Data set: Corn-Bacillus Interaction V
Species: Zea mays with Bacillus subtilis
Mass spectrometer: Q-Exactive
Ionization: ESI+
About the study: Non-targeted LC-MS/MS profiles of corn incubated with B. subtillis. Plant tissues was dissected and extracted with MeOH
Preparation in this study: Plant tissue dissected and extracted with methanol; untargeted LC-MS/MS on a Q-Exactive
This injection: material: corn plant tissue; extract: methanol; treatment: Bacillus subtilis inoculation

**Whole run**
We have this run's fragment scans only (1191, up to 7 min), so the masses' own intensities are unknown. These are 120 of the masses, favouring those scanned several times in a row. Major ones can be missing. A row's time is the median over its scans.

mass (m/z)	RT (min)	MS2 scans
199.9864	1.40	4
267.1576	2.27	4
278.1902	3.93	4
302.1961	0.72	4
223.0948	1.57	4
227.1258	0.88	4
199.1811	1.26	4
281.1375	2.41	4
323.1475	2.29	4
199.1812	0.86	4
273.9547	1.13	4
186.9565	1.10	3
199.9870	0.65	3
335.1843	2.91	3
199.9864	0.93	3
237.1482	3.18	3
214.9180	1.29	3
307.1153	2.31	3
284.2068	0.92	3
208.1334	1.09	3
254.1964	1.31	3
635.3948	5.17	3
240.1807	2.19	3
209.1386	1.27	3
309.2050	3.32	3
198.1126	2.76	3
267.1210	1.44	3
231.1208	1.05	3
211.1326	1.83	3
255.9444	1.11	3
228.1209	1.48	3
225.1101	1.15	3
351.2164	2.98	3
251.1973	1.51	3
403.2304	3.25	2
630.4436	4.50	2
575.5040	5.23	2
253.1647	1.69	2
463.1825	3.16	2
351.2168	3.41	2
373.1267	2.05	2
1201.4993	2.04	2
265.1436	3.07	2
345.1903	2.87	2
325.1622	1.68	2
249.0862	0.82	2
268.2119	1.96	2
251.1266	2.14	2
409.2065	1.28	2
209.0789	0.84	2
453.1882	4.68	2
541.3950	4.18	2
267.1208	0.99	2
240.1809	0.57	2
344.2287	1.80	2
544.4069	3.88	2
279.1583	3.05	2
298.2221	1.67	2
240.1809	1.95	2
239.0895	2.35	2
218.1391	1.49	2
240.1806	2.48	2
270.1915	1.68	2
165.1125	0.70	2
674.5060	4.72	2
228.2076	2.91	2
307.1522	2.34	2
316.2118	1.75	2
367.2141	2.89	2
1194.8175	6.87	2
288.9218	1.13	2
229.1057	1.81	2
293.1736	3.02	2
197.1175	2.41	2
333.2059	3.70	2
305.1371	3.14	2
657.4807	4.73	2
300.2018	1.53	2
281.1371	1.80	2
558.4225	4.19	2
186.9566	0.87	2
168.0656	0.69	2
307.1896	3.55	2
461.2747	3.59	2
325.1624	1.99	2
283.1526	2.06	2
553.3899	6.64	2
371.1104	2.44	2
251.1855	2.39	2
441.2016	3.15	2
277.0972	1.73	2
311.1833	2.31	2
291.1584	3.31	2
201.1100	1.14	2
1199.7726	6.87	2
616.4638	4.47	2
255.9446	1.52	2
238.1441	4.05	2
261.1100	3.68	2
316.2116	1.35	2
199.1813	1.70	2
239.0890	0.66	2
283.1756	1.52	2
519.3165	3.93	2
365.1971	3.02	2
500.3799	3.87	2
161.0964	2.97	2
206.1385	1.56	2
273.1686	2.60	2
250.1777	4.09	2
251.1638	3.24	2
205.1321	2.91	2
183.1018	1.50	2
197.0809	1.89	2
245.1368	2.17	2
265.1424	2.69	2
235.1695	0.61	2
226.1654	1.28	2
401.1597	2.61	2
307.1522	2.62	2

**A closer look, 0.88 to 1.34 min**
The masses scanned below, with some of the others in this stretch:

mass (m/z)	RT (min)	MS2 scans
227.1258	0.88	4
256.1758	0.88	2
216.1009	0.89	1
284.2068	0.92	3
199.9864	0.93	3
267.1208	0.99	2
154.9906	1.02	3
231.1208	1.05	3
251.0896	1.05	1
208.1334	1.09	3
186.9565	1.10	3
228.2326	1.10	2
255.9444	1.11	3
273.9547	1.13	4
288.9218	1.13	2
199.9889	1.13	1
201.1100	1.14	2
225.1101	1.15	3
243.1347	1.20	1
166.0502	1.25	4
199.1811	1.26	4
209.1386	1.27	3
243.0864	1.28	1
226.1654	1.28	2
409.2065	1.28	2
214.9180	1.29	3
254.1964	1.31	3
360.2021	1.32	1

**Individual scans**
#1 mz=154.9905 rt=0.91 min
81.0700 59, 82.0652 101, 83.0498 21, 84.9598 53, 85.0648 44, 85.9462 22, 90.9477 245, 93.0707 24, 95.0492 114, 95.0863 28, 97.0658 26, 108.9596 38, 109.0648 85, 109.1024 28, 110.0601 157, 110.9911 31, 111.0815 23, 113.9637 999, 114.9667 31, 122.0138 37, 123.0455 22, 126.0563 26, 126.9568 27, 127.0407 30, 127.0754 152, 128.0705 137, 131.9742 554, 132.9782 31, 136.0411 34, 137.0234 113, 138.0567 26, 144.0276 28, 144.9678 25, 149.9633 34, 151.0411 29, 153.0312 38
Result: Reads as inorganic or metal-containing ion. Estimated probability 0.80.

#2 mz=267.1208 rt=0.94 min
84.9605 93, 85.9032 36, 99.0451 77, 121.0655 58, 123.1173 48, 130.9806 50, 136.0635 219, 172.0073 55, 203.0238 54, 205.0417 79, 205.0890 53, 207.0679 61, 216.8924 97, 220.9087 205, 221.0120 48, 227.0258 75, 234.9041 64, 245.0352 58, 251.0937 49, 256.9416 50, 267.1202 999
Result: By mass alone: 123.1173 C9H15+. No formula scored well. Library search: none.

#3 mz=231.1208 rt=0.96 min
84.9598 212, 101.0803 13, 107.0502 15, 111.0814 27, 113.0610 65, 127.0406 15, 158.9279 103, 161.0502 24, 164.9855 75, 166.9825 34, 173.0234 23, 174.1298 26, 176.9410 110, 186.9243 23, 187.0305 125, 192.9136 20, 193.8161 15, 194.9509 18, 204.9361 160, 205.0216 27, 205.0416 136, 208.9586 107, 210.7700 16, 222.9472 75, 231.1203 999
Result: Ion formula C9H20NaO5+; adduct and structure open. This ion alone may not settle the call.

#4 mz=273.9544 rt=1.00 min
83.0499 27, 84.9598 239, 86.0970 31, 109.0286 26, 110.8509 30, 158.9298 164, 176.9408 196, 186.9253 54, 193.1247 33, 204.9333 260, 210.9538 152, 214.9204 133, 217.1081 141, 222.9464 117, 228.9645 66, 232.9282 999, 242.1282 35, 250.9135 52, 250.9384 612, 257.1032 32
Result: Reads as inorganic or metal-containing ion. Estimated probability 0.80.

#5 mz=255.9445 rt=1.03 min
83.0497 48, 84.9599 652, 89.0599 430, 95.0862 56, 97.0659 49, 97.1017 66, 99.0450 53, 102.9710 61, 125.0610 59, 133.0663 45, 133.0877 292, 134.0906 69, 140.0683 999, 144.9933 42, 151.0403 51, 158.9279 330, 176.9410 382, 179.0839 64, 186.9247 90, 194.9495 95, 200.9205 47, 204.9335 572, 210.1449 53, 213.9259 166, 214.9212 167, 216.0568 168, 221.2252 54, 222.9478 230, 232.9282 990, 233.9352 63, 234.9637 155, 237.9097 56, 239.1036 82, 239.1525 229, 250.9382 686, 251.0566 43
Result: Reads as inorganic or metal-containing ion. Estimated probability 0.80.

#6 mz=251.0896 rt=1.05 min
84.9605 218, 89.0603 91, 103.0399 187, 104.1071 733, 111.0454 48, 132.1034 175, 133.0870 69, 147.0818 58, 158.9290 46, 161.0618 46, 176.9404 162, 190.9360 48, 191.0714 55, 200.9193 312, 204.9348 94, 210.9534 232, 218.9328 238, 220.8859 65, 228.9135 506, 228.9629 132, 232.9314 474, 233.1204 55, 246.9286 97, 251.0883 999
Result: By mass alone: 104.1071 C5H14NO+, 89.0603 C4H9O2+. No formula scored well. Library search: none.

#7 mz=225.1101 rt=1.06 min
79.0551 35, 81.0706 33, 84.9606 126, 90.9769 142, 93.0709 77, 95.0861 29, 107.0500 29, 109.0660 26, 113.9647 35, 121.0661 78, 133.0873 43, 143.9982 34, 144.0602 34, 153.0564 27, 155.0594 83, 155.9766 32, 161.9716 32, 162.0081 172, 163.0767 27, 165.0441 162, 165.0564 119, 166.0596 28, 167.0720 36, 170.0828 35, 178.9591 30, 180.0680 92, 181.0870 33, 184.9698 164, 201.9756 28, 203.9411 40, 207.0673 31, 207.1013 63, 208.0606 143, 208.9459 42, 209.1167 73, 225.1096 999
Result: Ion formula probably C10H18NaO4+.

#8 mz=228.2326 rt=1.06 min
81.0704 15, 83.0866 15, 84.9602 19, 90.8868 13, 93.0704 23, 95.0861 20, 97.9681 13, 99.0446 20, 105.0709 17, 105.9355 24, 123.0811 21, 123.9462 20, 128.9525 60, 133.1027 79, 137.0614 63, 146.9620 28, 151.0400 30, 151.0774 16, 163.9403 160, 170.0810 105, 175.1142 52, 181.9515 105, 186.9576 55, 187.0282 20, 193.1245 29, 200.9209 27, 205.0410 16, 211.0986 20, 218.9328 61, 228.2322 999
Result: Reads as inorganic or metal-containing ion. Estimated probability 0.80.

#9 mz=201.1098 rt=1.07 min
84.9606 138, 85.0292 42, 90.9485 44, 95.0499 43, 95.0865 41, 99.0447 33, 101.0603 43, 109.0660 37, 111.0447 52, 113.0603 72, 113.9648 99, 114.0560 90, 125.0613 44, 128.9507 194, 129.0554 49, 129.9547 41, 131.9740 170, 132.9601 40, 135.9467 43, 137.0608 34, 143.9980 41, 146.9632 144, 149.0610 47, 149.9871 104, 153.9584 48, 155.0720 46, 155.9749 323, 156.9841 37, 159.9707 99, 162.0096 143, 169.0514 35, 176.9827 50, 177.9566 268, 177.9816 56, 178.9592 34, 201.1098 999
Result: By mass alone: 129.0554 C6H9O3+. No formula scored well. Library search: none.

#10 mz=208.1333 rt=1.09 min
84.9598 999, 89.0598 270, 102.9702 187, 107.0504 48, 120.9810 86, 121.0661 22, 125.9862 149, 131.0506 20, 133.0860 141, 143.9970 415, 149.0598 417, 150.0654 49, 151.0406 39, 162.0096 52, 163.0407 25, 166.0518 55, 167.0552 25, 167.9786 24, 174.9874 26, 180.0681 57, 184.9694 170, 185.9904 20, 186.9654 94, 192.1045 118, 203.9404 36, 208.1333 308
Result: Ion formula probably C12H18NO2+. Some main peaks are unassigned, so the spectrum may be mixed.

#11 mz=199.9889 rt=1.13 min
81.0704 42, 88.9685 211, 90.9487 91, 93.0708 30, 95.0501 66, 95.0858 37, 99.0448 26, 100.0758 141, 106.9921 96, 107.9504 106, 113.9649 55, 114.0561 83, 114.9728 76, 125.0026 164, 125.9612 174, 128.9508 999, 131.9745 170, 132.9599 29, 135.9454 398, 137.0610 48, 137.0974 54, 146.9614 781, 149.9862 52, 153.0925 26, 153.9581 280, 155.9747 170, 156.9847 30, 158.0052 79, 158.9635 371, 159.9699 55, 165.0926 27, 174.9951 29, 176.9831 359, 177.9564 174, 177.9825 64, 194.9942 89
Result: Reads as inorganic or metal-containing ion. Estimated probability 0.80.

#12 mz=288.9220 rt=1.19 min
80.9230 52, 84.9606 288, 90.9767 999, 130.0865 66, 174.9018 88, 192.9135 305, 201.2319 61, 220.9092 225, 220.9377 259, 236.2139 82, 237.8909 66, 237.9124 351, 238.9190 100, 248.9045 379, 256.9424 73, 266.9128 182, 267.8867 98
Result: Reads as inorganic or metal-containing ion. Estimated probability 0.80.

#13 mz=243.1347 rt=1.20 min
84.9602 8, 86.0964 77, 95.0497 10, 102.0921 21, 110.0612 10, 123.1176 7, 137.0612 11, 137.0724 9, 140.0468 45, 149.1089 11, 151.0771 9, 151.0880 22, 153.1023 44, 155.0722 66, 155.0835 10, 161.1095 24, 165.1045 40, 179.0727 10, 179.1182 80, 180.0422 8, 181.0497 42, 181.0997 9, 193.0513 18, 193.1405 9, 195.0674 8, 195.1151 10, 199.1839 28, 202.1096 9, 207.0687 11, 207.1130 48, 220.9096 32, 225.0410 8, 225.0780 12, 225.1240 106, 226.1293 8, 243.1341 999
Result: Ion formula probably C11H19N2O4+. Estimated probability 0.63.
Peak formulas, by exact mass: 243.1341: C11H19N2O4+ (precursor); 225.1240: C11H17N2O3+ (H2O lost); 207.1130: C11H15N2O2+ (2 H2O lost); 179.1182: C10H15N2O+ (CH2O2 + H2O lost); 155.0722: C11H9N+•; 153.1023: C8H13N2O+ (C3H6O3 lost); 140.0468: C7H8O3+•; 123.1176: C9H15+; 102.0921: C5H12NO+; 95.0497: C6H7O+; 86.0964: C5H12N+

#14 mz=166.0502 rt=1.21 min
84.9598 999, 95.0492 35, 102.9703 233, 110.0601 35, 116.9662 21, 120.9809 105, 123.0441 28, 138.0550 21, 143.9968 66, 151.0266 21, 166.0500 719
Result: Likely calcium adduct ion: CaC2H12N3O3+. Estimated probability 0.59.

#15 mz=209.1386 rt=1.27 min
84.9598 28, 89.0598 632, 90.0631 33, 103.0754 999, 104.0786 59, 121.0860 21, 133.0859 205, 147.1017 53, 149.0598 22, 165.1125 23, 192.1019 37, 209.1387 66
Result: [M+H]+ of C9H20O5, probably COCCOCCOCCOCCO. Estimated probability 0.82. Class: Organooxygen compounds.
Chance of each structure for C9H20O5 [M+H]+: COCCOCCOCCOCCO 82%; none of these 18%
Peak formulas, by exact mass: 209.1387: C9H21O5+ (precursor); 147.1017: C7H15O3+ from *CCOCCOCCOC; 133.0859: C6H13O3+ (C3H8O2 lost); 103.0754: C5H11O2+ from *CCOCCOC; 89.0598: C4H9O2+

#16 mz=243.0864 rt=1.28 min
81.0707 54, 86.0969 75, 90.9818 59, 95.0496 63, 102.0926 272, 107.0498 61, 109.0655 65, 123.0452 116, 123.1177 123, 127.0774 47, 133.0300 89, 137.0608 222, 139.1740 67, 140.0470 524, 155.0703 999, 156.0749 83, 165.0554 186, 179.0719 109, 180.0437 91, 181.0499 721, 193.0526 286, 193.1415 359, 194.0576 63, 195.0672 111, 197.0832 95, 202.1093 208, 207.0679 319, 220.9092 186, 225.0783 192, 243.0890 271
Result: [M+H]+ of C11H14O6; best candidate, uncertain: 2,3-dihydroxy-1-(4-hydroxy-3,5-dimethoxyphenyl)propan-1-one, COc1cc(C(=O)C(O)CO)cc(OC)c1O. This scan alone may not settle the call. Estimated probability 0.51.
Chance of each structure for C11H14O6 [M+H]+: 2,3-dihydroxy-1-(4-hydroxy-3,5-dimethoxyphenyl)propan-1-one, COc1cc(C(=O)C(O)CO)cc(OC)c1O 51%; methyl 2-hydroxy-2-(4-hydroxy-3,5-dimethoxyphenyl)acetate, COC(=O)C(O)c1cc(OC)c(O)c(OC)c1 3%; syringylglycerol, COc1cc(C(=O)OCCO)cc(OC)c1O 3%; none of these 43%
Peak formulas, by exact mass: 243.0890: C11H15O6+ (precursor); 181.0499: C9H9O4+ (C2H6O2 lost); 165.0554: C9H9O3+ (C2H6O3 lost); 155.0703: C8H11O3+ (C3H4O3 lost); 140.0470: C7H8O3+•; 109.0655: C7H9O+; 107.0498: C7H7O+; 95.0496: C6H7O+; 81.0707: C6H9+

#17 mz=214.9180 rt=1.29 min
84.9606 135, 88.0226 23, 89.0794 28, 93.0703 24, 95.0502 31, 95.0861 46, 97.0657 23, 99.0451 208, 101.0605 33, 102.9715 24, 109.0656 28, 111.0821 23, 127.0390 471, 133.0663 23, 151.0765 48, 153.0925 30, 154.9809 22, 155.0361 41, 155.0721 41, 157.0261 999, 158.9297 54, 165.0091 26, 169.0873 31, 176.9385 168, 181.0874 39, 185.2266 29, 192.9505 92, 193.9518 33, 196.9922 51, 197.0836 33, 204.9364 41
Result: Reads as inorganic or metal-containing ion. This scan alone may not settle the call. Estimated probability 0.78.

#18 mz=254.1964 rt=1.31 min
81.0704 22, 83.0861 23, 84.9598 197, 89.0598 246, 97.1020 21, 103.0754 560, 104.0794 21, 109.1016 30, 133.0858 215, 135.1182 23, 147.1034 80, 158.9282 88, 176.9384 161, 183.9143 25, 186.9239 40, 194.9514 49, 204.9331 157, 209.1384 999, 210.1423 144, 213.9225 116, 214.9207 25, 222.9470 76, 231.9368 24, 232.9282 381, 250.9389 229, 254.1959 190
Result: Ion C11H28NO5+, likely [M+NH4]+ of C11H24O5; structure open. Estimated probability 0.72. Class: Organooxygen compounds. This scan alone may not settle the call.
Chance of each structure for C11H24O5 [M+NH4]+: 1-[2-[2-(2-ethoxyethoxy)ethoxy]ethoxy]-2-methoxyethane, CCOCCOCCOCCOCCOC 15%; none of these 85%
Peak formulas, by exact mass: 254.1959: C11H28NO5+ (precursor); 209.1384: C9H21O5+ (C2H7N lost); 133.0858: C6H13O3+; 103.0754: C5H11O2+; 89.0598: C4H9O2+

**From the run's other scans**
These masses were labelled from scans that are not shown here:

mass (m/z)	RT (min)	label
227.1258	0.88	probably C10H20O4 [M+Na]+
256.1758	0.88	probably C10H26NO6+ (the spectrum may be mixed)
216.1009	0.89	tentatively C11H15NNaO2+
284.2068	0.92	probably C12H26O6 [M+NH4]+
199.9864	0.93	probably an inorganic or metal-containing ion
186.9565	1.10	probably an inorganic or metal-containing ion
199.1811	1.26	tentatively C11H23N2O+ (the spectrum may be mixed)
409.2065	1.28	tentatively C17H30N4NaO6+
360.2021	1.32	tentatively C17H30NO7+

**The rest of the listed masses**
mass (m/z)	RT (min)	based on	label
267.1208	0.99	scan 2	no label
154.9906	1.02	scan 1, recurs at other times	probably an inorganic or metal-containing ion (perhaps background, or a peak's tail)
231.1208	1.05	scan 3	probably C9H20NaO5+
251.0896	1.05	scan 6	no label
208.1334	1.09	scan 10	tentatively C12H18NO2+ (the spectrum may be mixed)
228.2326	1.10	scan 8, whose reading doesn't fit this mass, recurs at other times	no label (perhaps background, or a peak's tail)
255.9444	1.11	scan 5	probably an inorganic or metal-containing ion
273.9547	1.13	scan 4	probably an inorganic or metal-containing ion
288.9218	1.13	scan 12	probably an inorganic or metal-containing ion
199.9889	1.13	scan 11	probably an inorganic or metal-containing ion
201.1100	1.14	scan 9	no label
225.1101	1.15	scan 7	tentatively C10H18NaO4+
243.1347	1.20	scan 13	tentatively C11H19N2O4+
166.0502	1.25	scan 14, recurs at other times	probably a calcium adduct ion (perhaps background, or a peak's tail)
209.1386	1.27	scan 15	likely COCCOCCOCCOCCO, C9H20O5 [M+H]+, usually a lab contaminant
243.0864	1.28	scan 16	tentatively 2,3-dihydroxy-1-(4-hydroxy-3,5-dimethoxyphenyl)propan-1-one, C11H14O6 [M+H]+
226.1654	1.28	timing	probably [M+NH4]+ of the molecule that gives 209.1386 (likely COCCOCCOCCOCCO), usually a lab contaminant
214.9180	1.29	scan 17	probably an inorganic or metal-containing ion
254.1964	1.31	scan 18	probably C11H24O5 [M+NH4]+

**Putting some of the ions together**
- At 1.27 min, 2 masses probably come from one molecule, likely COCCOCCOCCOCCO (C9H20O5), usually a lab contaminant: 209.1386 [M+H]+ and 226.1654 [M+NH4]+.